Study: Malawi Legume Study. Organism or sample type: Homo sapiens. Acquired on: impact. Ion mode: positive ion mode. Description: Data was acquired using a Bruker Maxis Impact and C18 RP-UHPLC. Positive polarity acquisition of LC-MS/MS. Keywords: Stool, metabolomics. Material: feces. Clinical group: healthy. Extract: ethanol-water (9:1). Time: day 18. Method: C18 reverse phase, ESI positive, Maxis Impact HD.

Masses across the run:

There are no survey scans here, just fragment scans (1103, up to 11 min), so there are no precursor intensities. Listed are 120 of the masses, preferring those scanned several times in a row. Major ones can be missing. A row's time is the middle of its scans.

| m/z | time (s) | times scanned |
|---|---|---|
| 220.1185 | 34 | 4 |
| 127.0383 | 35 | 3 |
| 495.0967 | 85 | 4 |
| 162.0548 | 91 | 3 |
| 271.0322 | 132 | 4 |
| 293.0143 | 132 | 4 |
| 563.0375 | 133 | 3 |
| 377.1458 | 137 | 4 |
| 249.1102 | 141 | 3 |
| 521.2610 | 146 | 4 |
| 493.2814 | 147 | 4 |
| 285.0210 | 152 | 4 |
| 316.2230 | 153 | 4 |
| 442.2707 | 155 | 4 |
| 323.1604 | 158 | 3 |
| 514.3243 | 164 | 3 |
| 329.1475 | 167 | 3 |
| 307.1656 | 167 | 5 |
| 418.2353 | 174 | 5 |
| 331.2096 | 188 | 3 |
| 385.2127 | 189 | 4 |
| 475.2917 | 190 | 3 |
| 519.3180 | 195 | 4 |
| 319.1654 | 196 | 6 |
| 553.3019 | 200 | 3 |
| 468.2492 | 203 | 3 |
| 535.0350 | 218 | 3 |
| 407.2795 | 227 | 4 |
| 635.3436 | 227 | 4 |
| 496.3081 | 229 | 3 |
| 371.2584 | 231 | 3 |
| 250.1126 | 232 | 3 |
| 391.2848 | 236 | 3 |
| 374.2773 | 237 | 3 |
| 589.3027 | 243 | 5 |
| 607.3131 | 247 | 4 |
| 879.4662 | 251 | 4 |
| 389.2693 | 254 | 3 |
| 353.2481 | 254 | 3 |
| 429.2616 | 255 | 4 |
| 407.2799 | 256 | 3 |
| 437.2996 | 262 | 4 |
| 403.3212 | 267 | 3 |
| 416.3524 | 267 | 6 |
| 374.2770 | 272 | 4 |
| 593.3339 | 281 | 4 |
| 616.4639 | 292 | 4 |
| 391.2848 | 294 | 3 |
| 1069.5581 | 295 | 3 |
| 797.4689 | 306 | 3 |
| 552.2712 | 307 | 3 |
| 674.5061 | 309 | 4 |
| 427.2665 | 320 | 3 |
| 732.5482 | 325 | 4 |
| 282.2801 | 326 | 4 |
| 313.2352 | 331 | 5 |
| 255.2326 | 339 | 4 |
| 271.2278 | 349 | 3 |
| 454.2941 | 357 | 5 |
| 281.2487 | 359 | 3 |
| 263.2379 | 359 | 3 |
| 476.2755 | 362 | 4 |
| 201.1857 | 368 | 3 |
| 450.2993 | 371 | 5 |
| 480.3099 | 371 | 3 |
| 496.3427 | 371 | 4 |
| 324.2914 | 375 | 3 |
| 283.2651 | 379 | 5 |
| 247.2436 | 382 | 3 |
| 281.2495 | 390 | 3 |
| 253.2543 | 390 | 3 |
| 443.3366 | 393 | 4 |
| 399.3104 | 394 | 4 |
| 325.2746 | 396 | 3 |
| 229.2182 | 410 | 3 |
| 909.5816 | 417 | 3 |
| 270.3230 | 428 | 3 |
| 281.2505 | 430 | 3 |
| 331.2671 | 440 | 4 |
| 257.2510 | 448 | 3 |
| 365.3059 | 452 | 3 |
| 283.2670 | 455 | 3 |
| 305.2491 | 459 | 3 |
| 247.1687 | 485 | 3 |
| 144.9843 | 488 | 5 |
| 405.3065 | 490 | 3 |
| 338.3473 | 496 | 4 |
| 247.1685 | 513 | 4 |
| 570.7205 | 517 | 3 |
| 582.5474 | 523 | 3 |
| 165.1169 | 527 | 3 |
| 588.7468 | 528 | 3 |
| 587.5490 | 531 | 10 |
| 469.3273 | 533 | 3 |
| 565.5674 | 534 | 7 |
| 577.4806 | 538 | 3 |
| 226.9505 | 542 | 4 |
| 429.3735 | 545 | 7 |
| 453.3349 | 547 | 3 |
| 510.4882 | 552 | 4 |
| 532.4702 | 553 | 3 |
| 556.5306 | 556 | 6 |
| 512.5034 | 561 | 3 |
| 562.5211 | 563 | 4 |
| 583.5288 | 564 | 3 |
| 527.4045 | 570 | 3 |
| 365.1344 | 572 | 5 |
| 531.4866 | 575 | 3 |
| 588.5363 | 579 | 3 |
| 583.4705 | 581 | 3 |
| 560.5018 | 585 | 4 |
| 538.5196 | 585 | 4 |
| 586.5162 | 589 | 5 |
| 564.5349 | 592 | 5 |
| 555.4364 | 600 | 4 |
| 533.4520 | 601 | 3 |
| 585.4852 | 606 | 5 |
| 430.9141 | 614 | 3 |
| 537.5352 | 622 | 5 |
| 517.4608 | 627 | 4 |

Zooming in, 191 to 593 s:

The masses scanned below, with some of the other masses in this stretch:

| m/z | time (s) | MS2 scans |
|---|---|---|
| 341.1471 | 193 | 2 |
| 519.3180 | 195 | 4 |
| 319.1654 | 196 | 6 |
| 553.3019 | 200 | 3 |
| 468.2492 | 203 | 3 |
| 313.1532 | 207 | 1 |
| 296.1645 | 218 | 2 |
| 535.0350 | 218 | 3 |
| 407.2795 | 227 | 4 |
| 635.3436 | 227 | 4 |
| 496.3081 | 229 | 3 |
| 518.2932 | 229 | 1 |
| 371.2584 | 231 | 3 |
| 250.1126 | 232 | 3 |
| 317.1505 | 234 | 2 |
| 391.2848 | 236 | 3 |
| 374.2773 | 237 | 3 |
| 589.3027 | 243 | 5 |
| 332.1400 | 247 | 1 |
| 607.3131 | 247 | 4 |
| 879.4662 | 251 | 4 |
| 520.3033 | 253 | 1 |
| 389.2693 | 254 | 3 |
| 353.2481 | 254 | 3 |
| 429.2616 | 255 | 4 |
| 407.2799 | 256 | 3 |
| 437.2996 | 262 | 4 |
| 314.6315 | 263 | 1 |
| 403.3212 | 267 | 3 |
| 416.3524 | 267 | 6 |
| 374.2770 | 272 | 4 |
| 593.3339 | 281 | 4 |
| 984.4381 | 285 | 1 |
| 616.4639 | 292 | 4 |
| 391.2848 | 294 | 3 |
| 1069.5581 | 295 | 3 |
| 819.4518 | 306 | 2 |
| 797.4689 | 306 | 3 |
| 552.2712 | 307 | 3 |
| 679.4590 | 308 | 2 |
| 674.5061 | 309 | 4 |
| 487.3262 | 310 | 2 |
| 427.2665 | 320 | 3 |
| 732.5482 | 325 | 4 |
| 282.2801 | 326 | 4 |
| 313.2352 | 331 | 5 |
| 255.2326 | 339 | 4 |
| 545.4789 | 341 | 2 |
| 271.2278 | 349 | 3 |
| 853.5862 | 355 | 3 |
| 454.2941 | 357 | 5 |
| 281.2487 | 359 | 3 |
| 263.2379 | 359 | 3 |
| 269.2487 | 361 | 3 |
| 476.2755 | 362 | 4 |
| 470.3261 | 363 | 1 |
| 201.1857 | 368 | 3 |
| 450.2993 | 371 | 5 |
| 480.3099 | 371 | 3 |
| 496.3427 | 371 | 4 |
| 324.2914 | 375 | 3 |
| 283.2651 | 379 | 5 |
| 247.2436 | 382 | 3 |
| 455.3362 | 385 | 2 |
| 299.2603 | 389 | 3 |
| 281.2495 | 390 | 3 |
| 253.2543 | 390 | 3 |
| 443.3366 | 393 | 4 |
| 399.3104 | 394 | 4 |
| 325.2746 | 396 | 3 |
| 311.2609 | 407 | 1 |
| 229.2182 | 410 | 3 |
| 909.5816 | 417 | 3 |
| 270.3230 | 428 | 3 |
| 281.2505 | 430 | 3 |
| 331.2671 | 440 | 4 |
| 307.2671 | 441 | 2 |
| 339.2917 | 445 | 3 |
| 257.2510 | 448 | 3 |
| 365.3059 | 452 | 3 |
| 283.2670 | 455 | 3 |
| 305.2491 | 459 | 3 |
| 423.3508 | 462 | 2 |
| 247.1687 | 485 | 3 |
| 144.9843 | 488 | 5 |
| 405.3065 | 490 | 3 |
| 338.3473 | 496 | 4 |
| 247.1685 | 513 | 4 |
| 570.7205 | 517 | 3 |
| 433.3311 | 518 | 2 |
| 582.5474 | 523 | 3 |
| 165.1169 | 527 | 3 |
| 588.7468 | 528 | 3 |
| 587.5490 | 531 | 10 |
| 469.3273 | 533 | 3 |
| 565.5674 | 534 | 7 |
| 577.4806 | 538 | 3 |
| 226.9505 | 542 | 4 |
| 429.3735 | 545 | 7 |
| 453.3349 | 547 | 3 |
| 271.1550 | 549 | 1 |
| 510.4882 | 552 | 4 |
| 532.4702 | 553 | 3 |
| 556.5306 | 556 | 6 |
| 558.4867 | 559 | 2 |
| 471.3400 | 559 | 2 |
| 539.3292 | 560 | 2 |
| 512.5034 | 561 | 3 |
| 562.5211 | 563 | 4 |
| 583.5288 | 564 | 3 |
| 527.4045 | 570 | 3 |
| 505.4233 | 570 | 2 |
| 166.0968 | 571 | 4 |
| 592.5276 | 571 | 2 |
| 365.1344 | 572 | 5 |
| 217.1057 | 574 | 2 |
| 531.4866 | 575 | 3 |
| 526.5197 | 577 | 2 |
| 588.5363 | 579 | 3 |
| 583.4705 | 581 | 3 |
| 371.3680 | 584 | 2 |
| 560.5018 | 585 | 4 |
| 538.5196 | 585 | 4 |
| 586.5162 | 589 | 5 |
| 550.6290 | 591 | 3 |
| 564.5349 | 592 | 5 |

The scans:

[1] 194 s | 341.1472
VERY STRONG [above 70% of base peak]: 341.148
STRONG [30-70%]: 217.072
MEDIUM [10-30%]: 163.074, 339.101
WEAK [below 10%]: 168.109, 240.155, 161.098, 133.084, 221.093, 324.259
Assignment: Best ion formula, uncertain: C17H22N2NaO4+.

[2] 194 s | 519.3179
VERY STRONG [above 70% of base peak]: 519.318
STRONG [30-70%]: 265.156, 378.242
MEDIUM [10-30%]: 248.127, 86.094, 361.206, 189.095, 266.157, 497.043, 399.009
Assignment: Unassigned.

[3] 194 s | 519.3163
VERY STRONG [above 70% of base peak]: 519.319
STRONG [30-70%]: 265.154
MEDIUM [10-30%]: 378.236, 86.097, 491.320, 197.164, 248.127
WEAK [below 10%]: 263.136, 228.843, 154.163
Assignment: Neutral losses: CO to 491.320. By mass alone: 86.097 C5H12N+.

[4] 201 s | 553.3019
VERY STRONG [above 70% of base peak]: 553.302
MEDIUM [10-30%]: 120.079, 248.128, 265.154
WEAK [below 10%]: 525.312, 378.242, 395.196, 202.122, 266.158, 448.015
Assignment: Unassigned.

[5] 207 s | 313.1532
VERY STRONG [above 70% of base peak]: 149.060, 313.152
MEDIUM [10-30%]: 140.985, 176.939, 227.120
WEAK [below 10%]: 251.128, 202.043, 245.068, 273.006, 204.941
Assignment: Ion C16H22N2NaO3+, likely [M+Na]+ of C16H22N2O3; structure open. Another ion of the same compound would help confirm this. (p = 0.72).
Fragment ions: 149.060: C9H9O2+; 313.152: C16H22N2NaO3+ precursor

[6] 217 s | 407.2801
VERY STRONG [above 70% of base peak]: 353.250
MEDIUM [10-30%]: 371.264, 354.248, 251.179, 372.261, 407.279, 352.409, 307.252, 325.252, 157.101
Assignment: Ion formula C24H39O5+; adduct and structure open.

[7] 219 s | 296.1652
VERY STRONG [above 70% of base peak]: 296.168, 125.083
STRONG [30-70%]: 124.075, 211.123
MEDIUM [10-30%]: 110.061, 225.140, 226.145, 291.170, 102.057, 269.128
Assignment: No annotation.

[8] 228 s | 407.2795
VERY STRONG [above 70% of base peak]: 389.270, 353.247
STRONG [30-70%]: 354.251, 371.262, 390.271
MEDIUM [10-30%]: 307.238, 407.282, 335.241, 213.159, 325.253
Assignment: Ion C24H39O5+, likely [M+H]+ of C24H38O5; structure open. A better scan would help confirm this. (p = 0.71).
Fragment ions: 325.253: C23H33O+; 353.247: C24H33O2+ (loss of 3 H2O); 389.270: C24H37O4+ (loss of H2O); 407.282: C24H39O5+ precursor

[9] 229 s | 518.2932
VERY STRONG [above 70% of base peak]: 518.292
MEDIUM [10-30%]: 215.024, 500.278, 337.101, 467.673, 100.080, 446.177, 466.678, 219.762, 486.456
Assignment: Ion formula C27H45NNaO5S+; adduct and structure open. Another ion of the same compound would help confirm this. (p = 0.91).
Fragment ions: 500.278: C27H43NNaO4S+ (loss of H2O); 518.292: C27H45NNaO5S+ precursor

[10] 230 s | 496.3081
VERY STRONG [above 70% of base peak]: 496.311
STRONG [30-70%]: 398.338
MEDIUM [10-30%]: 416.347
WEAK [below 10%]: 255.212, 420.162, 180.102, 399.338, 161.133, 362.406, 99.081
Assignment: Best ion formula, uncertain: C27H46NO5S+.

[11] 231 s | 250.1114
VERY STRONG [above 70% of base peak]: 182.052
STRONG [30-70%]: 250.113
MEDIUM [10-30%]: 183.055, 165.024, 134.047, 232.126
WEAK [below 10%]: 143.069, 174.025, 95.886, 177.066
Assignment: Best ion formula, uncertain: C11H16N5S+. A better scan would help confirm this. Some main peaks are unassigned, so the spectrum may be mixed.

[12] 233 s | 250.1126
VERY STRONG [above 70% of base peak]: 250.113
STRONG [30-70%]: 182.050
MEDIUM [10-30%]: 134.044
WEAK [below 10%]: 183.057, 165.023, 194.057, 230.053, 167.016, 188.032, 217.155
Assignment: Tentatively N-(3-methylbut-2-enyl)-2-methylsulfanyl-7H-purin-6-amine, CSc1nc(NCC=C(C)C)c2[nH]cnc2n1 (C11H15N5S, [M+H]+). A better scan would help confirm this. (p = 0.53).
Possible structures for C11H15N5S [M+H]+ (probability): N-(3-methylbut-2-enyl)-2-methylsulfanyl-7H-purin-6-amine, CSc1nc(NCC=C(C)C)c2[nH]cnc2n1 (53%); other (47%)
Fragment ions: 165.023: C6H5N4S+ (loss of C5H11N); 182.050: C6H8N5S+ (loss of C5H8); 250.113: C11H16N5S+ precursor

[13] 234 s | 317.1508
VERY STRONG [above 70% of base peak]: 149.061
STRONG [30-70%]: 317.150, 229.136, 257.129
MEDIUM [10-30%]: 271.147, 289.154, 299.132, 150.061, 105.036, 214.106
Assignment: Best ion formula, uncertain: C17H21N2O4+. (p = 0.55).
Fragment ions: 149.061: C9H9O2+; 214.106: C10H16NO4+; 257.129: C15H17N2O2+ (loss of C2H4O2); 289.154: C16H21N2O3+ (loss of CO); 317.150: C17H21N2O4+ precursor

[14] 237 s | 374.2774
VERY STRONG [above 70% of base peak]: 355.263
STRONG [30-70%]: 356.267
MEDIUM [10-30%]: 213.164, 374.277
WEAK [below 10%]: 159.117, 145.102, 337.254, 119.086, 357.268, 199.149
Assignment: By mass alone: 159.117 C12H15+, 145.102 C11H13+.

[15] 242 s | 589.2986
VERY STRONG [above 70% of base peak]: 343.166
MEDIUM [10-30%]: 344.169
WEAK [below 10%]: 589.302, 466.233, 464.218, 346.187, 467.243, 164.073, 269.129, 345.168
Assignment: Tentatively C=CC1=C(C)C(CC2=NC(=Cc3[nH]c(CC4NC(=O)C(C)=C4CC)c(C)c3CCC(=O)O)C(CCC(=O)O)=C2C)NC1=O (C33H40N4O6, [M+H]+). (p = 0.58). Class: Tetrapyrroles and derivatives.
Possible structures for C33H40N4O6 [M+H]+ (probability): C=CC1=C(C)C(CC2=NC(=Cc3[nH]c(CC4NC(=O)C(C)=C4CC)c(C)c3CCC(=O)O)C(CCC(=O)O)=C2C)NC1=O (58%); other (42%)
Fragment ions: 343.166: C19H23N2O4+; 466.233: C26H32N3O5+; 589.302: C33H41N4O6+ precursor

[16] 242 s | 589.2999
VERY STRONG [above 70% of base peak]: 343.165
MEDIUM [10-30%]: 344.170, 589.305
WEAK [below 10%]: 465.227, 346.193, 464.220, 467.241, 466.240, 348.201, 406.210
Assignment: Tentatively C=CC1=C(C)C(CC2=NC(=Cc3[nH]c(CC4NC(=O)C(C)=C4CC)c(C)c3CCC(=O)O)C(CCC(=O)O)=C2C)NC1=O (C33H40N4O6, [M+H]+). (p = 0.57).
Possible structures for C33H40N4O6 [M+H]+ (probability): C=CC1=C(C)C(CC2=NC(=Cc3[nH]c(CC4NC(=O)C(C)=C4CC)c(C)c3CCC(=O)O)C(CCC(=O)O)=C2C)NC1=O (57%); other (43%)
Fragment ions: 343.165: C19H23N2O4+; 346.193: C22H24N3O+; 465.227: C28H33O6+; 466.240: C31H32NO3+; 589.305: C33H41N4O6+ precursor

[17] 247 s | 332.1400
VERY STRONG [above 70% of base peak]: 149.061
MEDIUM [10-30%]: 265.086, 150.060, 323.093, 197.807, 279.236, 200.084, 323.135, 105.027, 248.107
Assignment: Tentative formulas, best first: C18H23NO3P+, score 0.15.

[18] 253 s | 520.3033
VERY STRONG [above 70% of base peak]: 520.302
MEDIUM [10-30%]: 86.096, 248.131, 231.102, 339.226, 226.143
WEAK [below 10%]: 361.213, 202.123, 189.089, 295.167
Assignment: Ion C27H42N3O7+, likely [M+H]+ of C27H41N3O7; structure open. (p = 0.74).
Possible structures for C27H41N3O7 [M+H]+ (probability): Vignatic acid B, CC(C)CC(O)C(=O)NC1C(=O)NC(CC(C)C)C(=O)NC(C(=O)O)Cc2ccc(cc2)OC1C(C)C (43%); other (57%)
Fragment ions: 86.096: C5H12N+; 202.123: C13H16NO+; 226.143: C12H20NO3+; 231.102: C14H15O3+; 295.167: C15H23N2O4+; 339.226: C18H31N2O4+; 361.213: C20H29N2O4+; 520.302: C27H42N3O7+ precursor

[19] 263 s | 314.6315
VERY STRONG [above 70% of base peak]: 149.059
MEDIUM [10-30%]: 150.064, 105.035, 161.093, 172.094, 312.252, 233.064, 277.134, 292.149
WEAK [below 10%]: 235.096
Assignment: No annotation.

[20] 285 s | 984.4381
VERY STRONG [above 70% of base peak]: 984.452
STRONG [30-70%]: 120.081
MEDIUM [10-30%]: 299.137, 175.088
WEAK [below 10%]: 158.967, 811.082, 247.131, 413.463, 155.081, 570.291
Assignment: By mass alone: 120.081 C8H10N+.

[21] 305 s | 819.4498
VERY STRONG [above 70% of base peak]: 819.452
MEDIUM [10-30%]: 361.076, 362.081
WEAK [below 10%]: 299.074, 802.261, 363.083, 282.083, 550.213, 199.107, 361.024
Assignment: Ion formula C42H68NaO14+; adduct and structure open. (p = 0.90).
Possible structures for C42H68O14 [M+Na]+ (probability): Soyasaponin III, CC1(C)CC(O)C2(C)CCC3(C)C(=CCC4C5(C)CCC(OC6OC(C(=O)O)C(O)C(O)C6OC6OC(CO)C(O)C(O)C6O)C(C)(CO)C5CCC43C)C2C1 (39%); CC1(C)CC2C3=CCC4C5(C)CCC(OC6OC(C(=O)O)C(O)C(O)C6OC6OC(CO)C(O)C(O)C6O)C(C)(CO)C5CCC4(C)C3(C)CCC2(C)CC1O (5%); other (56%)
Fragment ions: 299.074: C11H16NaO8+; 819.452: C42H68NaO14+ precursor

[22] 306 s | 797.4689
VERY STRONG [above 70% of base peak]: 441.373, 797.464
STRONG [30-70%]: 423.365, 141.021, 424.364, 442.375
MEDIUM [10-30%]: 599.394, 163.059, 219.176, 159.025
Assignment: Ion formula C42H69O14+; adduct and structure open. (p = 0.95).
Fragment ions: 163.059: C6H11O5+; 219.176: C15H23O+; 423.365: C30H47O+; 441.373: C30H49O2+; 599.394: C36H55O7+; 797.464: C42H69O14+ precursor

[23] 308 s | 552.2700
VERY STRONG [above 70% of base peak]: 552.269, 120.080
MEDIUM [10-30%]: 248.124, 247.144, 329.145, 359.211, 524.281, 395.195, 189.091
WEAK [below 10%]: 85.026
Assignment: No annotation.

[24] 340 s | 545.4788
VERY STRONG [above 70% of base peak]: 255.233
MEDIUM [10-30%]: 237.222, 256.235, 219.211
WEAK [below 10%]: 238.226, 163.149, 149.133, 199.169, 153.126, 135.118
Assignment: Ion formula C32H65O6+; adduct and structure open. (p = 0.99).
Fragment ions: 219.211: C16H27+; 237.222: C16H29O+; 255.233: C16H31O2+

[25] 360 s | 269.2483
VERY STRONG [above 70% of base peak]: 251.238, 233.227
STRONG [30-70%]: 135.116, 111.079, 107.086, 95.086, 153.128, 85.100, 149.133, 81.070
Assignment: Ion formula C17H33O2+; adduct and structure open. (p = 0.99).
Fragment ions: 81.070: C6H9+; 85.100: C6H13+; 95.086: C7H11+; 107.086: C8H11+; 135.116: C10H15+; 153.128: C10H17O+; 233.227: C17H29+ (loss of 2 H2O); 251.238: C17H31O+ (loss of H2O)

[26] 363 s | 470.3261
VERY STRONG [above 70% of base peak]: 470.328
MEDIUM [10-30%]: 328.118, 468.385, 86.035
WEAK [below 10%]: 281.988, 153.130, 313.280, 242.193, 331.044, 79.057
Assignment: Best ion formula, uncertain: C29H44NO4+. A better scan would help confirm this.

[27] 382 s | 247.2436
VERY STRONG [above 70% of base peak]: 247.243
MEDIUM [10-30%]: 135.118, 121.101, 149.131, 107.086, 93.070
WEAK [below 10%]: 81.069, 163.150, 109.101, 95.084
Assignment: Ion formula C18H31+; adduct and structure open. (p = 1.00).
Fragment ions: 81.069: C6H9+; 93.070: C7H9+; 107.086: C8H11+; 109.101: C8H13+; 121.101: C9H13+; 135.118: C10H15+; 247.243: C18H31+ precursor

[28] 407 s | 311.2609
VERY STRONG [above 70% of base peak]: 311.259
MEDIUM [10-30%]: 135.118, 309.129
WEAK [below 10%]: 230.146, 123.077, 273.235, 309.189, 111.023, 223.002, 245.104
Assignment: Best ion formula, uncertain: C19H35O3+. A better scan would help confirm this.

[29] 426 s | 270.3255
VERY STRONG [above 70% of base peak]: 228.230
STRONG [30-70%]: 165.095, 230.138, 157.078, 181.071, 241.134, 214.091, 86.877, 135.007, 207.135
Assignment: Unassigned.

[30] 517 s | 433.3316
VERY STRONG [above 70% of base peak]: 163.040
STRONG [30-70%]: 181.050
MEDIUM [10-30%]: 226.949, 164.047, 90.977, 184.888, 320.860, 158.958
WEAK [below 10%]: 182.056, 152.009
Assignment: Ion formula C27H45O4+; adduct and structure open. (p = 0.91).
Fragment ions: 163.040: C9H7O3+; 181.050: C9H9O4+

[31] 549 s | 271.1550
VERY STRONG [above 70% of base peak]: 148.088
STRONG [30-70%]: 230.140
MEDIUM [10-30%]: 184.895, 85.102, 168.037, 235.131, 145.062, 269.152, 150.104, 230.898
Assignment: By mass alone: 85.102 C6H13+.

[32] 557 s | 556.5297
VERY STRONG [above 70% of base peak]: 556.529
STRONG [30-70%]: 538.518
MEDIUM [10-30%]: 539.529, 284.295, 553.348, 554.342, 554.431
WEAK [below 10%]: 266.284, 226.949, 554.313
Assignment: A weak lead: Cer 34:0;O3, C34H69NO4, [M+H]+.

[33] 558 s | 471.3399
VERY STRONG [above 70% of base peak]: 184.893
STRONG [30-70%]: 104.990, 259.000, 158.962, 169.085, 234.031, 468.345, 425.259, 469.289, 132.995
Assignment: Unassigned.

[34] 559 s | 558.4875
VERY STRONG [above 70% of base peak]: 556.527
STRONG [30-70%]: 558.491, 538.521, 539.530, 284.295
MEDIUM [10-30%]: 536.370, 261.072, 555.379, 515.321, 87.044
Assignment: Best ion formula, uncertain: C34H65NNaO3+. Another ion of the same compound would help confirm this. Some main peaks are unassigned, so the spectrum may be mixed.

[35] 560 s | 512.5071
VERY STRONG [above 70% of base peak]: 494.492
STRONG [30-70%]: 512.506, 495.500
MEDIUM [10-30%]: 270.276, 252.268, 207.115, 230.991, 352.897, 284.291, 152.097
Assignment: Ion C32H66NO3+, likely [M+H]+ of C32H65NO3; structure open. A better scan would help confirm this. (p = 0.81).
Fragment ions: 252.268: C17H34N+; 494.492: C32H64NO2+ (loss of H2O); 512.506: C32H66NO3+ precursor

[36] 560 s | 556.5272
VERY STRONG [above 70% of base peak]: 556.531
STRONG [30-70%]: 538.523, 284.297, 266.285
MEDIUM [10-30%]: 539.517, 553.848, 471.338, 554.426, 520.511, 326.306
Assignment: A weak lead: Cer 34:0;O3, C34H69NO4, [M+H]+.

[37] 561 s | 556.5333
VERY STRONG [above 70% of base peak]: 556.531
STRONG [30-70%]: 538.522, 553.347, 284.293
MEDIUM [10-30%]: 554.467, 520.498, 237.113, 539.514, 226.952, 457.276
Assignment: Ion formula C34H70NO4+; adduct and structure open. A better scan would help confirm this.

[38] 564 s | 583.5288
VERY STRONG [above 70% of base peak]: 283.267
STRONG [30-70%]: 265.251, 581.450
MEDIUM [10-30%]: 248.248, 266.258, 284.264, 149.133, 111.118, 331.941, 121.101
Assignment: Best ion formula, uncertain: C36H71O5+.

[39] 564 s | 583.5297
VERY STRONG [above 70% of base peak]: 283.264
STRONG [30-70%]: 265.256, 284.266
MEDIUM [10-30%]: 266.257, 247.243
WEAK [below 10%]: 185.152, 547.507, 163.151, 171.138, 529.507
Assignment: Ion formula C36H71O5+; adduct and structure open. A better scan would help confirm this. (p = 0.95).
Possible structures for C36H70O5 [M+H]+ (probability): 12-(12-hydroxyoctadecanoyloxy)octadecanoic acid, CCCCCCC(O)CCCCCCCCCCC(=O)OC(CCCCCC)CCCCCCCCCCC(=O)O (7%); 12-(7-hydroxyoctadecanoyloxy)octadecanoic acid, CCCCCCCCCCCC(O)CCCCCC(=O)OC(CCCCCC)CCCCCCCCCCC(=O)O (3%); other (90%)
Fragment ions: 171.138: C10H19O2+; 247.243: C18H31+; 283.264: C18H35O2+; 547.507: C36H67O3+ (loss of 2 H2O)

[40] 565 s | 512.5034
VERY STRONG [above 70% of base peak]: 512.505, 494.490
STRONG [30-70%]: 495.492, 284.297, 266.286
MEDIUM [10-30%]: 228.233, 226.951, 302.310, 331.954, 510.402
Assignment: Ion C32H66NO3+, likely [M+H]+ of C32H65NO3; structure open.

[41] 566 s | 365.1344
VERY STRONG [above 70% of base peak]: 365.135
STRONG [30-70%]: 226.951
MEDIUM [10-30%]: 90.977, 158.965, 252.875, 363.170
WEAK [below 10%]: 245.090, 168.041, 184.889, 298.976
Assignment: Best ion formula, uncertain: C20H22NaO5+. A better scan would help confirm this.

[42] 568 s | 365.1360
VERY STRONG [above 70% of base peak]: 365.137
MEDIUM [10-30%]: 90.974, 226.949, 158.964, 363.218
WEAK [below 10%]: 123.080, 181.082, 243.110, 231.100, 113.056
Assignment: Best ion formula, uncertain: C20H22NaO5+. A better scan would help confirm this.

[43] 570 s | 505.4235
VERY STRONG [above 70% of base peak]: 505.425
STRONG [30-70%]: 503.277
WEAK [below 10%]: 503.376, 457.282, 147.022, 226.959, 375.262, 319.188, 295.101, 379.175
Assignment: Ion formula C30H58NaO4+; adduct and structure open. Another ion of the same compound would help confirm this.

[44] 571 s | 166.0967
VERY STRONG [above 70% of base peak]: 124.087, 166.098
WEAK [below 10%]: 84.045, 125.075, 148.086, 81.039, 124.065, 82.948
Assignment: Ion C8H12N3O+, likely [M+H]+ of C8H11N3O; structure open. (p = 0.89).
Possible structures for C8H11N3O [M+H]+ (probability): CC(=O)Nc1ccc(C)c(N)n1 (in silico) (8%); CC(=O)Nc1cc(C)cc(N)n1 (in silico) (4%); CC(=O)Nc1nc(N)ccc1C (in silico) (3%); other (85%)
Fragment ions: 84.045: C4H6NO+ (loss of C4H6N2); 124.087: C6H10N3+ (loss of C2H2O); 166.098: C8H12N3O+ precursor

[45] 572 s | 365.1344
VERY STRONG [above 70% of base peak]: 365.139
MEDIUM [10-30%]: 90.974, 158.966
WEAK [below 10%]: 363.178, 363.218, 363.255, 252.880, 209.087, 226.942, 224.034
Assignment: Best ion formula, uncertain: C20H22NaO5+. A better scan would help confirm this.

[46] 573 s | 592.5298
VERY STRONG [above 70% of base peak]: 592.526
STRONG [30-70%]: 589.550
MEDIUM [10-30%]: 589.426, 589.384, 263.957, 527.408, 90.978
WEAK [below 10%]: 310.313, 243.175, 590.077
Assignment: Best ion formula, uncertain: C37H70NO4+. A better scan would help confirm this. Some main peaks are unassigned, so the spectrum may be mixed.

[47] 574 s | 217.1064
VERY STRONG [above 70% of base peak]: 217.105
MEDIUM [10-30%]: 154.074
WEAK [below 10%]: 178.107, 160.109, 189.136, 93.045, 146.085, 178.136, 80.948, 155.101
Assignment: Likely inorganic or metal-containing ion. A better scan would help confirm this. (p = 0.64)

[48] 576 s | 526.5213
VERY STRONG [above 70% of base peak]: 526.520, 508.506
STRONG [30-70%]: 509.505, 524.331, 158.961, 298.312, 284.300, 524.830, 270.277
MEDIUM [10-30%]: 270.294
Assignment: A weak lead: Cer 33:0;O2, C33H67NO3, [M+H]+. Some main peaks are unassigned, so the spectrum may be mixed.

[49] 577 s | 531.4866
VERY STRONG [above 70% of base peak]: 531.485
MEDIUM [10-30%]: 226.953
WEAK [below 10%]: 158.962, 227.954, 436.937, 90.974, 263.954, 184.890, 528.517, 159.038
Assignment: Ion formula C32H64N2NaO2+; adduct and structure open. Another ion of the same compound would help confirm this.

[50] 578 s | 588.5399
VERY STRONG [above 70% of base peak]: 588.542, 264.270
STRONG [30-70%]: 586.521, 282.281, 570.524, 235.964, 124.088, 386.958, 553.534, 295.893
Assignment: Best ion formula, uncertain: C38H70NO3+. A better scan would help confirm this.

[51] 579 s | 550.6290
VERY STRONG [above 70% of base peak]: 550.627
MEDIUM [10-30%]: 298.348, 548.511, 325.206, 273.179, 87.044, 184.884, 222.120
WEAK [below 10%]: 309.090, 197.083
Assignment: Best ion formula, uncertain: C38H80N+.

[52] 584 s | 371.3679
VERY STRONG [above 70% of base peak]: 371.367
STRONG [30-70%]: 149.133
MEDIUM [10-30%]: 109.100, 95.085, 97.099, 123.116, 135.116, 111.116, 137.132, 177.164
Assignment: Ion formula C27H47+; adduct and structure open. (p = 1.00). Class: Steroids and steroid derivatives.
Fragment ions: 95.085: C7H11+; 109.100: C8H13+; 111.116: C8H15+; 123.116: C9H15+; 137.132: C10H17+; 149.133: C11H17+; 177.164: C13H21+; 371.367: C27H47+ precursor

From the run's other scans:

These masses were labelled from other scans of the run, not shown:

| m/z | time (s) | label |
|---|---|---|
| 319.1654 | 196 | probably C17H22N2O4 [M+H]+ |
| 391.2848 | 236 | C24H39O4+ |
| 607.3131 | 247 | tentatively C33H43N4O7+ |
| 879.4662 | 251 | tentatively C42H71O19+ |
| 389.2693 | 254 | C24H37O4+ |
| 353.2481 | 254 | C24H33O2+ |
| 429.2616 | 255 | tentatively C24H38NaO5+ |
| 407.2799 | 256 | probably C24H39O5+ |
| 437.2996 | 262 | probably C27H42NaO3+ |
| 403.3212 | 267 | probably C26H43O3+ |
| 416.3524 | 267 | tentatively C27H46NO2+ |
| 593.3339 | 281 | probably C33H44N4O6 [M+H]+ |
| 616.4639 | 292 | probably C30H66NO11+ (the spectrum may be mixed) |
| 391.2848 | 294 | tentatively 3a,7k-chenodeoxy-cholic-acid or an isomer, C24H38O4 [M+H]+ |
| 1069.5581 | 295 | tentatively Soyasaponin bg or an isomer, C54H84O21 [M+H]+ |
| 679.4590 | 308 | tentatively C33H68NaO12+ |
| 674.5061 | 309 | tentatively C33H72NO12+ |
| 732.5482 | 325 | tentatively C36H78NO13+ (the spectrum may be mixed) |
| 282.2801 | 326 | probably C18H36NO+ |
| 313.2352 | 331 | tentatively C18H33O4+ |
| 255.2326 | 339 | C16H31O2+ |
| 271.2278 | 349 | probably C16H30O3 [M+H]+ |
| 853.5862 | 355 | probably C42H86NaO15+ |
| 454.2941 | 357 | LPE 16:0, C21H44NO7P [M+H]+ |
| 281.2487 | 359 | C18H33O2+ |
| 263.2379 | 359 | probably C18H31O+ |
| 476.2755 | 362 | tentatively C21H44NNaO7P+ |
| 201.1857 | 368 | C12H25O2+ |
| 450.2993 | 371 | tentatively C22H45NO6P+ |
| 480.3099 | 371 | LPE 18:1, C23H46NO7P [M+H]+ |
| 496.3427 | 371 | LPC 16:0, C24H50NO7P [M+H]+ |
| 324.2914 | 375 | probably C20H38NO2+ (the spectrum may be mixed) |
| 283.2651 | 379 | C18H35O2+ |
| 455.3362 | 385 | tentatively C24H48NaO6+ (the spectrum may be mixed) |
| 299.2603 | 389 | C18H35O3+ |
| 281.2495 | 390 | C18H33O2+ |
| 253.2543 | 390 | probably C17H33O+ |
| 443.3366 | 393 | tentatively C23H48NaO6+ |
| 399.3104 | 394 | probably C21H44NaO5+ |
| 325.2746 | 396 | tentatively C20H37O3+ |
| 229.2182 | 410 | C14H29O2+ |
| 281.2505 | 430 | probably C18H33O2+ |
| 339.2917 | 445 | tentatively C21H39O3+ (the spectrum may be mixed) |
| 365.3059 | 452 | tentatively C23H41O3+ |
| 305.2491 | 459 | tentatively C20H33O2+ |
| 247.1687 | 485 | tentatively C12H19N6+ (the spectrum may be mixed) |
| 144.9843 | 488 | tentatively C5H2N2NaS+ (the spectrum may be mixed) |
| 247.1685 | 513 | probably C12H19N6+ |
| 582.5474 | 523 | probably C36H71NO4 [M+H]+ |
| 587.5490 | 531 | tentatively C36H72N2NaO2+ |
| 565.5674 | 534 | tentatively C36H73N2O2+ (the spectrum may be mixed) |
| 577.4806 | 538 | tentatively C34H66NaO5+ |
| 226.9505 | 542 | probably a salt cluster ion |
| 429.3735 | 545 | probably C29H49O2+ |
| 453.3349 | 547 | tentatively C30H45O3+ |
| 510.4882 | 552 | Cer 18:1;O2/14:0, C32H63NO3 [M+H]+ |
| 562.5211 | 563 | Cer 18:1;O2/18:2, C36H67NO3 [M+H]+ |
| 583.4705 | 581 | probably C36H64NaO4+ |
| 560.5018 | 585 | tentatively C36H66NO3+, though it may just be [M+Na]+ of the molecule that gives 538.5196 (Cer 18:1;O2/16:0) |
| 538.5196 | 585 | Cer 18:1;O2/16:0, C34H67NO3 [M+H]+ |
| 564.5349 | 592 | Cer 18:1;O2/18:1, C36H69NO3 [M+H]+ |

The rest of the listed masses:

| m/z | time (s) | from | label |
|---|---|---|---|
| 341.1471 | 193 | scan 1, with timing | probably [M+Na]+ of the molecule that gives 319.1654 (C17H22N2O4) |
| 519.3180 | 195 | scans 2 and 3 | not assigned |
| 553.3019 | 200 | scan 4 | not assigned |
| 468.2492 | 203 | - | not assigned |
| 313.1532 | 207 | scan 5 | probably C16H22N2O3 [M+Na]+ |
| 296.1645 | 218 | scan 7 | not assigned |
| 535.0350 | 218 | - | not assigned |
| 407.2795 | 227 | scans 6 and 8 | probably C24H38O5 [M+H]+ |
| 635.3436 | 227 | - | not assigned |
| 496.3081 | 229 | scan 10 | tentatively C27H46NO5S+ |
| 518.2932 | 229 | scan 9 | probably C27H45NNaO5S+ |
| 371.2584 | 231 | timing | probably [M+H-2H2O]+ of the molecule that gives 407.2795 (C24H38O5) |
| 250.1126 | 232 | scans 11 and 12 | tentatively N-(3-methylbut-2-enyl)-2-methylsulfanyl-7H-purin-6-amine, C11H15N5S [M+H]+ |
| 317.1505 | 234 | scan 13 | tentatively C17H21N2O4+ |
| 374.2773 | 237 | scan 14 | not assigned |
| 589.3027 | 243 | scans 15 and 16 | tentatively C=CC1=C(C)C(CC2=NC(=Cc3[nH]c(CC4NC(=O)C(C)=C4CC)c(C)c3CCC(=O)O)C(CCC(=O)O)=C2C)NC1=O, C33H40N4O6 [M+H]+ |
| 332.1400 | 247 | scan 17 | not assigned |
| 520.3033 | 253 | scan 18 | probably C27H41N3O7 [M+H]+ |
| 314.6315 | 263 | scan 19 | not assigned |
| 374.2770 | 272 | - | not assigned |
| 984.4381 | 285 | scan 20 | not assigned |
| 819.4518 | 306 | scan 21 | C42H68NaO14+ |
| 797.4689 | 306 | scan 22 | C42H69O14+ |
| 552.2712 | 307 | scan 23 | not assigned |
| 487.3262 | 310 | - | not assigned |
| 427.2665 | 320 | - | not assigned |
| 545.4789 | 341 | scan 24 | C32H65O6+ |
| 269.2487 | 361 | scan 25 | C17H33O2+ |
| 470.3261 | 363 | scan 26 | tentatively C29H44NO4+ |
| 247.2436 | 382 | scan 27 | C18H31+ |
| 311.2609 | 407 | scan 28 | tentatively C19H35O3+ |
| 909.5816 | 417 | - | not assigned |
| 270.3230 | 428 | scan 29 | not assigned |
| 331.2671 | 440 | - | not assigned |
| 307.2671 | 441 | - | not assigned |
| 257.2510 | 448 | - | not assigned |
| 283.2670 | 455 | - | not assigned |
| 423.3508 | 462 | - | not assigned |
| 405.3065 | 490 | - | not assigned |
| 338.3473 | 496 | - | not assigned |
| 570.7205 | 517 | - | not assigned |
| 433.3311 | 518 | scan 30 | C27H45O4+ |
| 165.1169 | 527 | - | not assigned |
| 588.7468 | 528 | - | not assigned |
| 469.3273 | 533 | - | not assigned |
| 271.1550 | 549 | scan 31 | not assigned |
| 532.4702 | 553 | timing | probably [M+Na]+ of the molecule that gives 510.4882 (Cer 18:1;O2/14:0) |
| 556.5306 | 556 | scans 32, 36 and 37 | tentatively Cer 34:0;O3, C34H69NO4 [M+H]+ |
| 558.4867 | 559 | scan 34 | tentatively C34H65NNaO3+ (the spectrum may be mixed) |
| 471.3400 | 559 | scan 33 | not assigned |
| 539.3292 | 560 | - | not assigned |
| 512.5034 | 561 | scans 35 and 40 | probably C32H65NO3 [M+H]+ |
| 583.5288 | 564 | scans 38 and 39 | tentatively C36H71O5+ |
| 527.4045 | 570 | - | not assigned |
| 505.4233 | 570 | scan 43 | probably C30H58NaO4+ |
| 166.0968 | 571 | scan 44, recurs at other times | probably C8H11N3O [M+H]+ (perhaps background, or a peak's tail) |
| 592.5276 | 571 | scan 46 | tentatively C37H70NO4+ (the spectrum may be mixed) |
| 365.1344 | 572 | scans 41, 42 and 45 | tentatively C20H22NaO5+ |
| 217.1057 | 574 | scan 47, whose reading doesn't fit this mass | not assigned |
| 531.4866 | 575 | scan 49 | probably C32H64N2NaO2+ |
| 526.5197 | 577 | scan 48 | tentatively Cer 33:0;O2, C33H67NO3 [M+H]+ (the spectrum may be mixed) |
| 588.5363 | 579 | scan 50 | tentatively C38H70NO3+ |
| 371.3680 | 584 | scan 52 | C27H47+ |
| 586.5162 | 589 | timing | probably [M+Na]+ of the molecule that gives 564.5349 (Cer 18:1;O2/18:1) |
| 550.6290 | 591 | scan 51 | tentatively C38H80N+ |

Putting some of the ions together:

- At 196 s, 2 masses probably come from one molecule, C17H22N2O4: 319.1654 [M+H]+ and 341.1471 [M+Na]+.
- At 227 s, 2 masses probably come from one molecule, C24H38O5: 407.2795 [M+H]+ and 371.2584 [M+H-2H2O]+.
- At 552 s, 2 masses probably come from one molecule, Cer 18:1;O2/14:0 (C32H63NO3): 510.4882 [M+H]+ and 532.4702 [M+Na]+.
- At 592 s, 2 masses probably come from one molecule, Cer 18:1;O2/18:1 (C36H69NO3): 564.5349 [M+H]+ and 586.5162 [M+Na]+.